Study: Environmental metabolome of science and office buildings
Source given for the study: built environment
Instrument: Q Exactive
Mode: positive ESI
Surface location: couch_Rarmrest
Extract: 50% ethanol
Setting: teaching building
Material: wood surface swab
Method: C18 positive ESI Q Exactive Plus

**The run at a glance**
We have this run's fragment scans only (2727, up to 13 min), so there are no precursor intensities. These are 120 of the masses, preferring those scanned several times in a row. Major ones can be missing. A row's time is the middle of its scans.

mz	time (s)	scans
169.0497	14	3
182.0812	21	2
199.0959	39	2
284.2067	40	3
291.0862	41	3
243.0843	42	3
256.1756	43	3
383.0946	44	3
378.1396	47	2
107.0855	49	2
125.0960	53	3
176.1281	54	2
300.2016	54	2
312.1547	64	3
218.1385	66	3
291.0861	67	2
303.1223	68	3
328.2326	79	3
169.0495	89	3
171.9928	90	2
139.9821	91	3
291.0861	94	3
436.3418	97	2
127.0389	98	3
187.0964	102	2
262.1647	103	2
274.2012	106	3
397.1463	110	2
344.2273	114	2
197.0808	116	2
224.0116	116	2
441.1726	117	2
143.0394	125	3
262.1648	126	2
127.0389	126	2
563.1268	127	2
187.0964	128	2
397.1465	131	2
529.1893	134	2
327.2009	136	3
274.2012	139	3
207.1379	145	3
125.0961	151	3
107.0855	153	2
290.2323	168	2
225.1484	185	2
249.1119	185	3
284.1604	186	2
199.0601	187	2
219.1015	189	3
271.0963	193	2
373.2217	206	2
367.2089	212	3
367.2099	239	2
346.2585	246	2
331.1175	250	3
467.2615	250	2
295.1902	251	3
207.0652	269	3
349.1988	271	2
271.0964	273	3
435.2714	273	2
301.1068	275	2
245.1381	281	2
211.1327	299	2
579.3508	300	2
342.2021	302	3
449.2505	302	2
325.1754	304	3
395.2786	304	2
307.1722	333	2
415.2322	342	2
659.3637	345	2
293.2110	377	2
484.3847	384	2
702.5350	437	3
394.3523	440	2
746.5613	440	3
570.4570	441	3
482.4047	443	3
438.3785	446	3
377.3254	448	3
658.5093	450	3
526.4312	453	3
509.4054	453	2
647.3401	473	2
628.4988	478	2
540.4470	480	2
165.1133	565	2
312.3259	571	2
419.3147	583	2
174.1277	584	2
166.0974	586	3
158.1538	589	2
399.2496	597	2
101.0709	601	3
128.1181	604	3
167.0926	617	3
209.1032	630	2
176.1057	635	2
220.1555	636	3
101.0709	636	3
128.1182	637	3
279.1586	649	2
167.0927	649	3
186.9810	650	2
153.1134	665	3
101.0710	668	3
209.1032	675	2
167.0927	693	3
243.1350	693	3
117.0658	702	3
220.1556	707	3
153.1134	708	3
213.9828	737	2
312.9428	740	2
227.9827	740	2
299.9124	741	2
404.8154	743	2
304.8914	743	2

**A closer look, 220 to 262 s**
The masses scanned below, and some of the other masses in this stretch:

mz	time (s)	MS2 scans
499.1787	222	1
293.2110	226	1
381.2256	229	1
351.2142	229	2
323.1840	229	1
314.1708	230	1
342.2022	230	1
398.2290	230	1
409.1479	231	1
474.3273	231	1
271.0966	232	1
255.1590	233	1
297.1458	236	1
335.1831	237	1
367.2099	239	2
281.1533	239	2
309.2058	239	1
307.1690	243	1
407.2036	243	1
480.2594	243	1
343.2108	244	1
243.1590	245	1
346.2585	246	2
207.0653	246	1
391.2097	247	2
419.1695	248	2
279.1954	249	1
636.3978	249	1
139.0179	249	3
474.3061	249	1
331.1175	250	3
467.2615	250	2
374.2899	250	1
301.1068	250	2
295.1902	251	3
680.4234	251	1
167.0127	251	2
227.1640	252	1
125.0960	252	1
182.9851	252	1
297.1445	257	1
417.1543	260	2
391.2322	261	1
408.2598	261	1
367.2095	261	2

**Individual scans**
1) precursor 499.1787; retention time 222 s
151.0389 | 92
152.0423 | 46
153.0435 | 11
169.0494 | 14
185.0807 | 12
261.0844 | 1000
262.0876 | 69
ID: Ion C22H28N4NaO8+, likely [2M+Na]+ of C11H14N2O4; structure open. This ion alone may not settle the call. Estimated probability 0.87.
Annotated peaks: 261.0844 C11H14N2NaO4+; 152.0423 C4H7N3NaO2+; 151.0389 C8H7O3+

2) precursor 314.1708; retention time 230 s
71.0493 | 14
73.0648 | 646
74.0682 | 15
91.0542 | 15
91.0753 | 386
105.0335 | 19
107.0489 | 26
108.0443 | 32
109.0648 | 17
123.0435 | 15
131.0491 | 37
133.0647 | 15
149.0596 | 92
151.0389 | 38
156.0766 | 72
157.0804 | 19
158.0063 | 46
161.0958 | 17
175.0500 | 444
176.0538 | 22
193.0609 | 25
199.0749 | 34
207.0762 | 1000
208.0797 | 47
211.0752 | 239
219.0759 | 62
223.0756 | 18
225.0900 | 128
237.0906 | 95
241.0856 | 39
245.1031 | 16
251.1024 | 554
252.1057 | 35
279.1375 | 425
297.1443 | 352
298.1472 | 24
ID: Ion C14H24N3O5+, likely [M+NH4]+ of C14H20N2O5; structure open.

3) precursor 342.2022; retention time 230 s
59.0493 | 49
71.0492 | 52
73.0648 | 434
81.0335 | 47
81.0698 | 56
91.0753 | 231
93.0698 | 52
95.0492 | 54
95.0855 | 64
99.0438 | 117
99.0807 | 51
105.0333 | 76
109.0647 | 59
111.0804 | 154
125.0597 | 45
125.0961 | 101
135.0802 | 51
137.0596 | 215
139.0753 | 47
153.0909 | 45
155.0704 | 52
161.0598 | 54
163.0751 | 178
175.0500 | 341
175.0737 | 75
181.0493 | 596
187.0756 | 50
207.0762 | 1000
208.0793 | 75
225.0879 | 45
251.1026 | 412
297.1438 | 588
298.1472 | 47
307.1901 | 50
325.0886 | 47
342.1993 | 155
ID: Losses from the precursor: C2H7N to 297.1438. Low-mass fragments fit 155.0704 C8H11O3+, 137.0596 C8H9O2+, 135.0802 C9H11O+, 125.0961 C8H13O+, 111.0804 C7H11O+, 109.0647 C7H9O+, 99.0807 C6H11O+, 99.0438 C5H7O2+, 95.0855 C7H11+, 95.0492 C6H7O+, 93.0698 C7H9+, 91.0753 C4H11O2+, 81.0698 C6H9+, 73.0648 C4H9O+, 71.0492 C4H7O+.

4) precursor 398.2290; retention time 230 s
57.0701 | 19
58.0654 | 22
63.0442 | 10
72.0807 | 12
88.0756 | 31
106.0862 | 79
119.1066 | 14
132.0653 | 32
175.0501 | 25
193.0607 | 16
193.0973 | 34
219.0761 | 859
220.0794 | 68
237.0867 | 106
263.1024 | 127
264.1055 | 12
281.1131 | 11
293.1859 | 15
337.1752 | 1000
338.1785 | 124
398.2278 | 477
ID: Ion formula probably C22H33NNaO4+. This ion alone may not settle the call.

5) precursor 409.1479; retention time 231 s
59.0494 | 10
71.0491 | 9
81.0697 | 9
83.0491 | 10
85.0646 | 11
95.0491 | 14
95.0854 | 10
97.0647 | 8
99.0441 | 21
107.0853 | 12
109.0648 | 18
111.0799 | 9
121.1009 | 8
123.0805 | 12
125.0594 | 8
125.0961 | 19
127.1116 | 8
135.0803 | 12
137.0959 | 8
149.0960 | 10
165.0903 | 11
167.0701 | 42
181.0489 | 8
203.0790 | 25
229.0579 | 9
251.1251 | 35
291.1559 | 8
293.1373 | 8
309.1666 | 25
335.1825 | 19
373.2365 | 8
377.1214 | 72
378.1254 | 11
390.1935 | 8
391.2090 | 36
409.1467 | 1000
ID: Losses from the precursor: CH4O to 377.1214. Low-mass fragments fit 167.0701 C9H11O3+, 149.0960 C10H13O+, 137.0959 C9H13O+, 135.0803 C9H11O+, 127.1116 C8H15O+, 125.0961 C8H13O+, 125.0594 C7H9O2+, 123.0805 C8H11O+, 121.1009 C9H13+, 111.0799 C7H11O+, 109.0648 C7H9O+, 107.0853 C8H11+, 99.0441 C5H7O2+, 97.0647 C6H9O+, 95.0854 C7H11+, 95.0491 C6H7O+, 85.0646 C5H9O+, 83.0491 C5H7O+, 81.0697 C6H9+, 71.0491 C4H7O+, 59.0494 C3H7O+.

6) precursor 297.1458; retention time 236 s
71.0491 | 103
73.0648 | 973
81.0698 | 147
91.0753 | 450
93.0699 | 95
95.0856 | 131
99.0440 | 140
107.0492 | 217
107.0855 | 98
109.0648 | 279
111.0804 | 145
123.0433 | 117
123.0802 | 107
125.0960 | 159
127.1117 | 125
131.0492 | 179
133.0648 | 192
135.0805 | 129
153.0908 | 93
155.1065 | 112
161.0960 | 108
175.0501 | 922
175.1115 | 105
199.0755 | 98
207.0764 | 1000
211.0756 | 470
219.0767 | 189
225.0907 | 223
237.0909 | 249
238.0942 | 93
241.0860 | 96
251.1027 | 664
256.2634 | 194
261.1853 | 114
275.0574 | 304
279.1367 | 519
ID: Losses from the precursor: C2H6O to 251.1027. Low-mass fragments fit 155.1065 C9H15O2+, 135.0805 C9H11O+, 127.1117 C8H15O+, 125.0960 C8H13O+, 123.0802 C8H11O+, 111.0804 C7H11O+, 109.0648 C7H9O+, 107.0855 C8H11+, 107.0492 C7H7O+, 99.0440 C5H7O2+, 95.0856 C7H11+, 93.0699 C7H9+, 91.0753 C4H11O2+, 81.0698 C6H9+, 73.0648 C4H9O+, 71.0491 C4H7O+.

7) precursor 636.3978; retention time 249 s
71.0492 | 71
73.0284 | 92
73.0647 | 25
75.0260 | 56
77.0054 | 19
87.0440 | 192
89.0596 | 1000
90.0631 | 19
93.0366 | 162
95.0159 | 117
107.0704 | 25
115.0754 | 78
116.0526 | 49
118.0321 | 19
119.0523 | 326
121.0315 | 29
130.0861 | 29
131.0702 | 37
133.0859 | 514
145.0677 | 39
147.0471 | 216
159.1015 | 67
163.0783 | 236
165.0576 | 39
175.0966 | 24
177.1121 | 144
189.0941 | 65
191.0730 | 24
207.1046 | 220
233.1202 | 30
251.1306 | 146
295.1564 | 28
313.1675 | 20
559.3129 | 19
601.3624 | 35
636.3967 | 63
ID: Low-mass fragments fit 159.1015 C8H15O3+, 133.0859 C6H13O3+, 115.0754 C6H11O2+, 89.0596 C4H9O2+, 87.0440 C4H7O2+, 73.0284 C3H5O2+, 71.0492 C4H7O+. Commonly read as 133.0859 (polyethylene glycol unit), 89.0596 (polyethylene glycol unit), though other structures fit.

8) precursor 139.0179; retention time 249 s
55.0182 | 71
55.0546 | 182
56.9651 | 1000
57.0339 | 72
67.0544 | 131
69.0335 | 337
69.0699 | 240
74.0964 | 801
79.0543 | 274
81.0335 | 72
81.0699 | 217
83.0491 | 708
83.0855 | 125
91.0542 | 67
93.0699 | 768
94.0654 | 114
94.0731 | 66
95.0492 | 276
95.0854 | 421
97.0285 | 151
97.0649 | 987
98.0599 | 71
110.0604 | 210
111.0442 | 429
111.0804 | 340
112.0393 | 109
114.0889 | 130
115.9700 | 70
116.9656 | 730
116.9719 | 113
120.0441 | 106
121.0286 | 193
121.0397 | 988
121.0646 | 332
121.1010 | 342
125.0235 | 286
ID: Low-mass fragments fit 57.0339 C3H5O+, 55.0546 C4H7+.

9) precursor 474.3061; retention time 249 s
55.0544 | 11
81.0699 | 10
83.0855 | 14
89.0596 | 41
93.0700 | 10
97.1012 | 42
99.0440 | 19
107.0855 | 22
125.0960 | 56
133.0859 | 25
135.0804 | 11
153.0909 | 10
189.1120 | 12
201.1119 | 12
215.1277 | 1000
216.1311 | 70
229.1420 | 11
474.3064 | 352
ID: Ion formula probably C24H44NO8+. Estimated probability 0.57.
Annotated peaks: 474.3064 C24H44NO8+ (precursor); 215.1277 C11H19O4+; 125.0960 C8H13O+; 97.1012 C7H13+; 89.0596 C4H9O2+

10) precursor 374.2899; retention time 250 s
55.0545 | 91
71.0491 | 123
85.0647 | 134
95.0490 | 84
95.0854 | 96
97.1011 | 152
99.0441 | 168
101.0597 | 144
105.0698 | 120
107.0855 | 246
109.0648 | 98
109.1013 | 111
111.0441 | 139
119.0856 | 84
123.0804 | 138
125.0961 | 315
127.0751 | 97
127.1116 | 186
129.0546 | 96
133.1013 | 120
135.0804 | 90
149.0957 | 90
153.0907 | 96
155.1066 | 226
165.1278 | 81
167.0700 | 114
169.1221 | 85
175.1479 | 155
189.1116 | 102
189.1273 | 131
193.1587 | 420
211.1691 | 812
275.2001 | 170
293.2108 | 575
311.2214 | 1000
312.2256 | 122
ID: The ion is C20H40NO5+. This scan alone may not settle the call. Estimated probability 0.91.
Annotated peaks: 311.2214 C18H31O4+; 293.2108 C18H29O3+; 275.2001 C18H27O2+; 211.1691 C13H23O2+ (C7H17NO3 lost); 193.1587 C13H21O+; 189.1273 C13H17O+; 189.1116 C9H17O4+ (C11H23NO lost); 175.1479 C13H19+; 169.1221 C10H17O2+; 167.0700 C9H11O3+; 165.1278 C11H17O+; 155.1066 C9H15O2+; 153.0907 C9H13O2+; 149.0957 C10H13O+; 135.0804 C9H11O+; 133.1013 C10H13+; 129.0546 C6H9O3+; 127.1116 C8H15O+; 127.0751 C7H11O2+; 125.0961 C8H13O+; 123.0804 C8H11O+; 119.0856 C9H11+; 111.0441 C6H7O2+; 109.1013 C8H13+; 109.0648 C7H9O+; 107.0855 C8H11+; 105.0698 C8H9+; 101.0597 C5H9O2+; 99.0441 C5H7O2+; 97.1011 C7H13+; 95.0854 C7H11+; 95.0490 C6H7O+; 85.0647 C5H9O+; 71.0491 C4H7O+; 55.0545 C4H7+

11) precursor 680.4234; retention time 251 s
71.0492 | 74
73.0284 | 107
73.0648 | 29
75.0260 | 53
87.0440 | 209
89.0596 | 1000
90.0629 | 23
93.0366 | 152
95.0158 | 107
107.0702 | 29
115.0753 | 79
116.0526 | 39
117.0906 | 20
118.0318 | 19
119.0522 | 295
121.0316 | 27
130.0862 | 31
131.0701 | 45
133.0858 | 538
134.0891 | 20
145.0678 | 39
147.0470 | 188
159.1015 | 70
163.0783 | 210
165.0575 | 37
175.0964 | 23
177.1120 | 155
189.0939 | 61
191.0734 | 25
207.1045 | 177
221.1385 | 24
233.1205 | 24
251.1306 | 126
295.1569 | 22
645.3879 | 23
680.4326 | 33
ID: Low-mass fragments fit 159.1015 C8H15O3+, 133.0858 C6H13O3+, 115.0753 C6H11O2+, 89.0596 C4H9O2+, 87.0440 C4H7O2+, 73.0284 C3H5O2+, 71.0492 C4H7O+. Commonly read as 133.0858 (polyethylene glycol unit), 89.0596 (polyethylene glycol unit), though other structures fit.

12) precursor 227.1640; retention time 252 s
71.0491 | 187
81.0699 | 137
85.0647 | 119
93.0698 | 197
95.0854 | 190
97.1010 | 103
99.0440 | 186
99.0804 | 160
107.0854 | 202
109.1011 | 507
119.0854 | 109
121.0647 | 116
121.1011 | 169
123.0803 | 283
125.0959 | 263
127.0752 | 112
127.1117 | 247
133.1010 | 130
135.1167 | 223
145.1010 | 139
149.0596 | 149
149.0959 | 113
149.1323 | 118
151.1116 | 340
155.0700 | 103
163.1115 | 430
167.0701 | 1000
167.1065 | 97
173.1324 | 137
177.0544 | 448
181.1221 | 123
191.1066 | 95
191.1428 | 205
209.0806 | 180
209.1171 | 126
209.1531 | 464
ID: Ion C13H23O3+, likely [M+H]+ of C13H22O3; structure open. Estimated probability 0.91.
Annotated peaks: 209.1531 C13H21O2+ (H2O lost); 191.1428 C13H19O+ (2 H2O lost); 181.1221 C11H17O2+ (C2H6O lost); 173.1324 C13H17+ (3 H2O lost); 167.1065 C10H15O2+ (C3H8O lost); 163.1115 C11H15O+; 155.0700 C8H11O3+ (C5H12 lost); 151.1116 C10H15O+ (C3H8O2 lost); 149.1323 C11H17+ (C2H6O3 lost); 149.0959 C10H13O+; 145.1010 C11H13+; 135.1167 C10H15+ (C3H8O3 lost); 133.1010 C10H13+; 127.1117 C8H15O+ (C5H8O2 lost); 127.0752 C7H11O2+ (C6H12O lost); 125.0959 C8H13O+ (C5H10O2 lost); 123.0803 C8H11O+ (C5H12O2 lost); 121.1011 C9H13+ (C4H10O3 lost); 121.0647 C8H9O+; 119.0854 C9H11+; 109.1011 C8H13+ (C5H10O3 lost); 107.0854 C8H11+ (C5H12O3 lost); 99.0804 C6H11O+ (C7H12O2 lost); 99.0440 C5H7O2+ (C8H16O lost); 97.1010 C7H13+ (C6H10O3 lost); 95.0854 C7H11+ (C6H12O3 lost); 93.0698 C7H9+ (C6H14O3 lost); 85.0647 C5H9O+ (C8H14O2 lost); 81.0699 C6H9+ (C7H14O3 lost); 71.0491 C4H7O+ (C9H16O2 lost)

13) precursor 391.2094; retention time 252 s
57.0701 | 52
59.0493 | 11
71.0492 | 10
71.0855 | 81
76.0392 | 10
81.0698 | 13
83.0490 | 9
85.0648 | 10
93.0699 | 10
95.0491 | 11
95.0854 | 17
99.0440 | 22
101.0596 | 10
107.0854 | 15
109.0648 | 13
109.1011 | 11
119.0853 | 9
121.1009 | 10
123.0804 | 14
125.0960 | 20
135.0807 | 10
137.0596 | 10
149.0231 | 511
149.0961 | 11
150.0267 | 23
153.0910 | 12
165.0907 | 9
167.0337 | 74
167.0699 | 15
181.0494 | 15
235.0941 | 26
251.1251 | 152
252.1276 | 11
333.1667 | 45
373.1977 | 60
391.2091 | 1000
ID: Ion C20H32NaO6+, likely [M+Na]+ of C20H32O6; structure open. Estimated probability 0.73.
Annotated peaks: 391.2091 C20H32NaO6+ (precursor); 373.1977 C20H30NaO5+ (H2O lost); 333.1667 C17H26NaO5+ (C3H6O lost); 251.1251 C12H20NaO4+ (C8H12O2 lost); 235.0941 C11H16NaO4+ (C9H16O2 lost); 167.0337 C8H7O4+; 149.0231 C8H5O3+; 99.0440 C5H7O2+; 71.0855 C5H11+; 57.0701 C4H9+

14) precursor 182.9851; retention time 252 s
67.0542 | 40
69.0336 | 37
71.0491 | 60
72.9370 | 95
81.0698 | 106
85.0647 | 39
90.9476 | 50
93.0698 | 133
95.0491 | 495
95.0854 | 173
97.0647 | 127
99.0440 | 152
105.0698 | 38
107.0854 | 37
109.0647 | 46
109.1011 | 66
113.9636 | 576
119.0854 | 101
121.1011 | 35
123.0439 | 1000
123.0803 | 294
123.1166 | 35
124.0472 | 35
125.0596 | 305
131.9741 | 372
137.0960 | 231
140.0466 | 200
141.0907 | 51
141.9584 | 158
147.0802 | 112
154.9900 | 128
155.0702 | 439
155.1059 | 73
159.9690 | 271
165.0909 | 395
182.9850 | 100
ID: Likely iron adduct ion: FeC5H7N2O2+. This scan alone may not settle the call. Estimated probability 0.86.

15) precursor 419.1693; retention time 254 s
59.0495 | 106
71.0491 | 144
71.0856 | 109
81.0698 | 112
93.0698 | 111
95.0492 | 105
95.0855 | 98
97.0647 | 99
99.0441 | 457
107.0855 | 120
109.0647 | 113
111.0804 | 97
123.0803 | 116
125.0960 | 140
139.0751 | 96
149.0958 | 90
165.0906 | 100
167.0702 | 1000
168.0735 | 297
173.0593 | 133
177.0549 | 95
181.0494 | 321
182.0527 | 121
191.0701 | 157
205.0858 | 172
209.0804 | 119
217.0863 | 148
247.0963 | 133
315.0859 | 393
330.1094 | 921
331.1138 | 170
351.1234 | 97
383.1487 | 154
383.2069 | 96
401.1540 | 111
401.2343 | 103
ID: Tentatively syringaresinol, COc1cc(C2OCC3C(c4cc(OC)c(O)c(OC)c4)OCC23)cc(OC)c1O (C22H26O8, [M+H]+). Estimated probability 0.60.
Annotated peaks: 383.1487 C22H23O6+ (2 H2O lost); 351.1234 C21H19O5+; 330.1094 C18H18O6+•; 315.0859 C17H15O6+ (C5H12O2 lost); 247.0963 C14H15O4+ (C8H12O4 lost); 217.0863 C13H13O3+; 209.0804 C11H13O4+; 205.0858 C12H13O3+; 191.0701 C11H11O3+; 181.0494 C9H9O4+; 177.0549 C10H9O3+; 173.0593 C11H9O2+; 167.0702 C9H11O3+; 165.0906 C10H13O2+; 149.0958 C10H13O+; 139.0751 C8H11O2+; 125.0960 C8H13O+; 123.0803 C8H11O+; 111.0804 C7H11O+; 109.0647 C7H9O+; 107.0855 C8H11+; 99.0441 C5H7O2+; 97.0647 C6H9O+; 95.0855 C7H11+; 95.0492 C6H7O+; 93.0698 C7H9+; 81.0698 C6H9+; 71.0856 C5H11+; 71.0491 C4H7O+; 59.0495 C3H7O+
Ranked candidates for C22H26O8 [M+H]+: syringaresinol, COc1cc(C2OCC3C(c4cc(OC)c(O)c(OC)c4)OCC23)cc(OC)c1O 60%; COc1cc(O)cc(OC)c1C1OCC2C(c3c(OC)cc(O)cc3OC)OCC12 3%; none of these 37%

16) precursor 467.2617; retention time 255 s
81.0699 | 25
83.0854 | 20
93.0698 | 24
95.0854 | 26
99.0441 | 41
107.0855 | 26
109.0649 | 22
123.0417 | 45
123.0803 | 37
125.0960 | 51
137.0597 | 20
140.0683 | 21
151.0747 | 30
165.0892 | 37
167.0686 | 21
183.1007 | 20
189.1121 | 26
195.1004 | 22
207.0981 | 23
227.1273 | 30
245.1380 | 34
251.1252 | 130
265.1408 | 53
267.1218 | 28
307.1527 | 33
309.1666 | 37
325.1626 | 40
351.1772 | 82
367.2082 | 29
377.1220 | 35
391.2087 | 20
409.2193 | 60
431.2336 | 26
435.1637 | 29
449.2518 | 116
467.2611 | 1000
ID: Ion C23H40NaO8+, likely [M+Na]+ of C23H40O8; structure open. This scan alone may not settle the call. Estimated probability 0.72.
Annotated peaks: 467.2611 C23H40NaO8+ (precursor); 449.2518 C23H38NaO7+ (H2O lost); 409.2193 C20H34NaO7+ (C3H6O lost); 391.2087 C20H32NaO6+ (C3H8O2 lost); 367.2082 C18H32NaO6+ (C5H8O2 lost); 351.1772 C17H28NaO6+ (C6H12O2 lost); 325.1626 C15H26NaO6+ (C8H14O2 lost); 309.1666 C15H26NaO5+ (C8H14O3 lost); 267.1218 C14H19O5+; 265.1408 C13H22NaO4+; 251.1252 C12H20NaO4+; 245.1380 C12H21O5+; 227.1273 C12H19O4+; 207.0981 C10H16NaO3+; 189.1121 C9H17O4+; 183.1007 C10H15O3+; 167.0686 C7H12NaO3+; 165.0892 C8H14NaO2+; 151.0747 C9H11O2+; 137.0597 C8H9O2+; 125.0960 C8H13O+; 123.0803 C8H11O+; 123.0417 C5H8NaO2+; 109.0649 C7H9O+; 107.0855 C8H11+; 99.0441 C5H7O2+; 95.0854 C7H11+; 93.0698 C7H9+; 83.0854 C6H11+; 81.0699 C6H9+

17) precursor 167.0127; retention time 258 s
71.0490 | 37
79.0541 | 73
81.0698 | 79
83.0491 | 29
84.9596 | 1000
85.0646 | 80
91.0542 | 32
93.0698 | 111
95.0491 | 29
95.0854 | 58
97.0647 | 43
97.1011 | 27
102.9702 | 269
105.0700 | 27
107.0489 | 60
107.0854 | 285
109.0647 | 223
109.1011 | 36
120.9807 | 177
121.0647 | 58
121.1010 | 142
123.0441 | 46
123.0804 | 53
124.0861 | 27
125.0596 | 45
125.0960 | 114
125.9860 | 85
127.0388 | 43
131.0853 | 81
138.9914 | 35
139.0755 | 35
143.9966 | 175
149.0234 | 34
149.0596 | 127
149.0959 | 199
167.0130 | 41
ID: Likely inorganic or metal-containing ion. This scan alone may not settle the call. Estimated probability 0.78.

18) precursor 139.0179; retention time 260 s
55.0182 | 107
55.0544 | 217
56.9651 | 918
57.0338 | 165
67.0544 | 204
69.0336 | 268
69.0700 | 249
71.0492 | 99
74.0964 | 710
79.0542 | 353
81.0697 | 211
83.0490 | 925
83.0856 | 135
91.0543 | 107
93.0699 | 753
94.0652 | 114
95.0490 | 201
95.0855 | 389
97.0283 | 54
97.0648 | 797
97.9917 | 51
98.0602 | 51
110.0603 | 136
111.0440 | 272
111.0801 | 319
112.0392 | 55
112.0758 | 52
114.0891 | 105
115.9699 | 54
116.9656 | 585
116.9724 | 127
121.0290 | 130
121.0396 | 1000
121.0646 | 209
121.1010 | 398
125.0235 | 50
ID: Low-mass fragments fit 57.0338 C3H5O+, 55.0544 C4H7+.

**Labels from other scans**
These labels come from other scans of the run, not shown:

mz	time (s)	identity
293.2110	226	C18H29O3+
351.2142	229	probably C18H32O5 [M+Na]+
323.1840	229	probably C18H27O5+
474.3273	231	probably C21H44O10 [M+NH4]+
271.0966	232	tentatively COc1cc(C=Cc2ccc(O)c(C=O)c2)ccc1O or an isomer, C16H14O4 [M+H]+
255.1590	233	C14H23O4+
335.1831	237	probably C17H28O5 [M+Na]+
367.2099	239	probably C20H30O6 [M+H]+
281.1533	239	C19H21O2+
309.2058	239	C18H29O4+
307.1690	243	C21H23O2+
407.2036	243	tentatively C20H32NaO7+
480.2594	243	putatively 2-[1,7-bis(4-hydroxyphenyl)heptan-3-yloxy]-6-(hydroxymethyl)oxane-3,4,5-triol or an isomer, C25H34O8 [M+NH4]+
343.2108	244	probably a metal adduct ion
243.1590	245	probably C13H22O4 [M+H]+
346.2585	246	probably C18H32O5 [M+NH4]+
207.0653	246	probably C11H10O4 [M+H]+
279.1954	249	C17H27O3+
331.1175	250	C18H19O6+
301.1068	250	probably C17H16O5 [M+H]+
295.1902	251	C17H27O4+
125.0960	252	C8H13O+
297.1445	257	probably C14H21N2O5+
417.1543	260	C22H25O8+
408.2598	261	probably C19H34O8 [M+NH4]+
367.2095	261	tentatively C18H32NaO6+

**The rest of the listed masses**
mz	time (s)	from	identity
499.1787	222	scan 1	probably C11H14N2O4 [2M+Na]+
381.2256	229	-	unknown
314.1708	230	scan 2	probably C14H20N2O5 [M+NH4]+
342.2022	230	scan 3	unknown
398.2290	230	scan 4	tentatively C22H33NNaO4+
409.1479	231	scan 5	unknown
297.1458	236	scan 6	unknown
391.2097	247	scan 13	probably C20H32O6 [M+Na]+
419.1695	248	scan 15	tentatively syringaresinol, C22H26O8 [M+H]+
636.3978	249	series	probably an ethoxylated polymer, one of a series with steps of C2H4O
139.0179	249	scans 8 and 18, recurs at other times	unknown (perhaps background, or a peak's tail)
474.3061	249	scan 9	tentatively C24H44NO8+
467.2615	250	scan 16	probably C23H40O8 [M+Na]+
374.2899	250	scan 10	probably C20H40NO5+
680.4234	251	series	probably an ethoxylated polymer, one of a series with steps of C2H4O
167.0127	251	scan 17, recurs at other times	probably an inorganic or metal-containing ion (perhaps background, or a peak's tail)
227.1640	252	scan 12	probably C13H22O3 [M+H]+
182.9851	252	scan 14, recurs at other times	probably an iron adduct ion (perhaps background, or a peak's tail)
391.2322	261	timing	probably [M+H]+ of the molecule that gives 408.2598 (C19H34O8)

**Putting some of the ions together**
- At 261 s, 2 masses probably come from one molecule, C19H34O8: 408.2598 [M+NH4]+ and 391.2322 [M+H]+.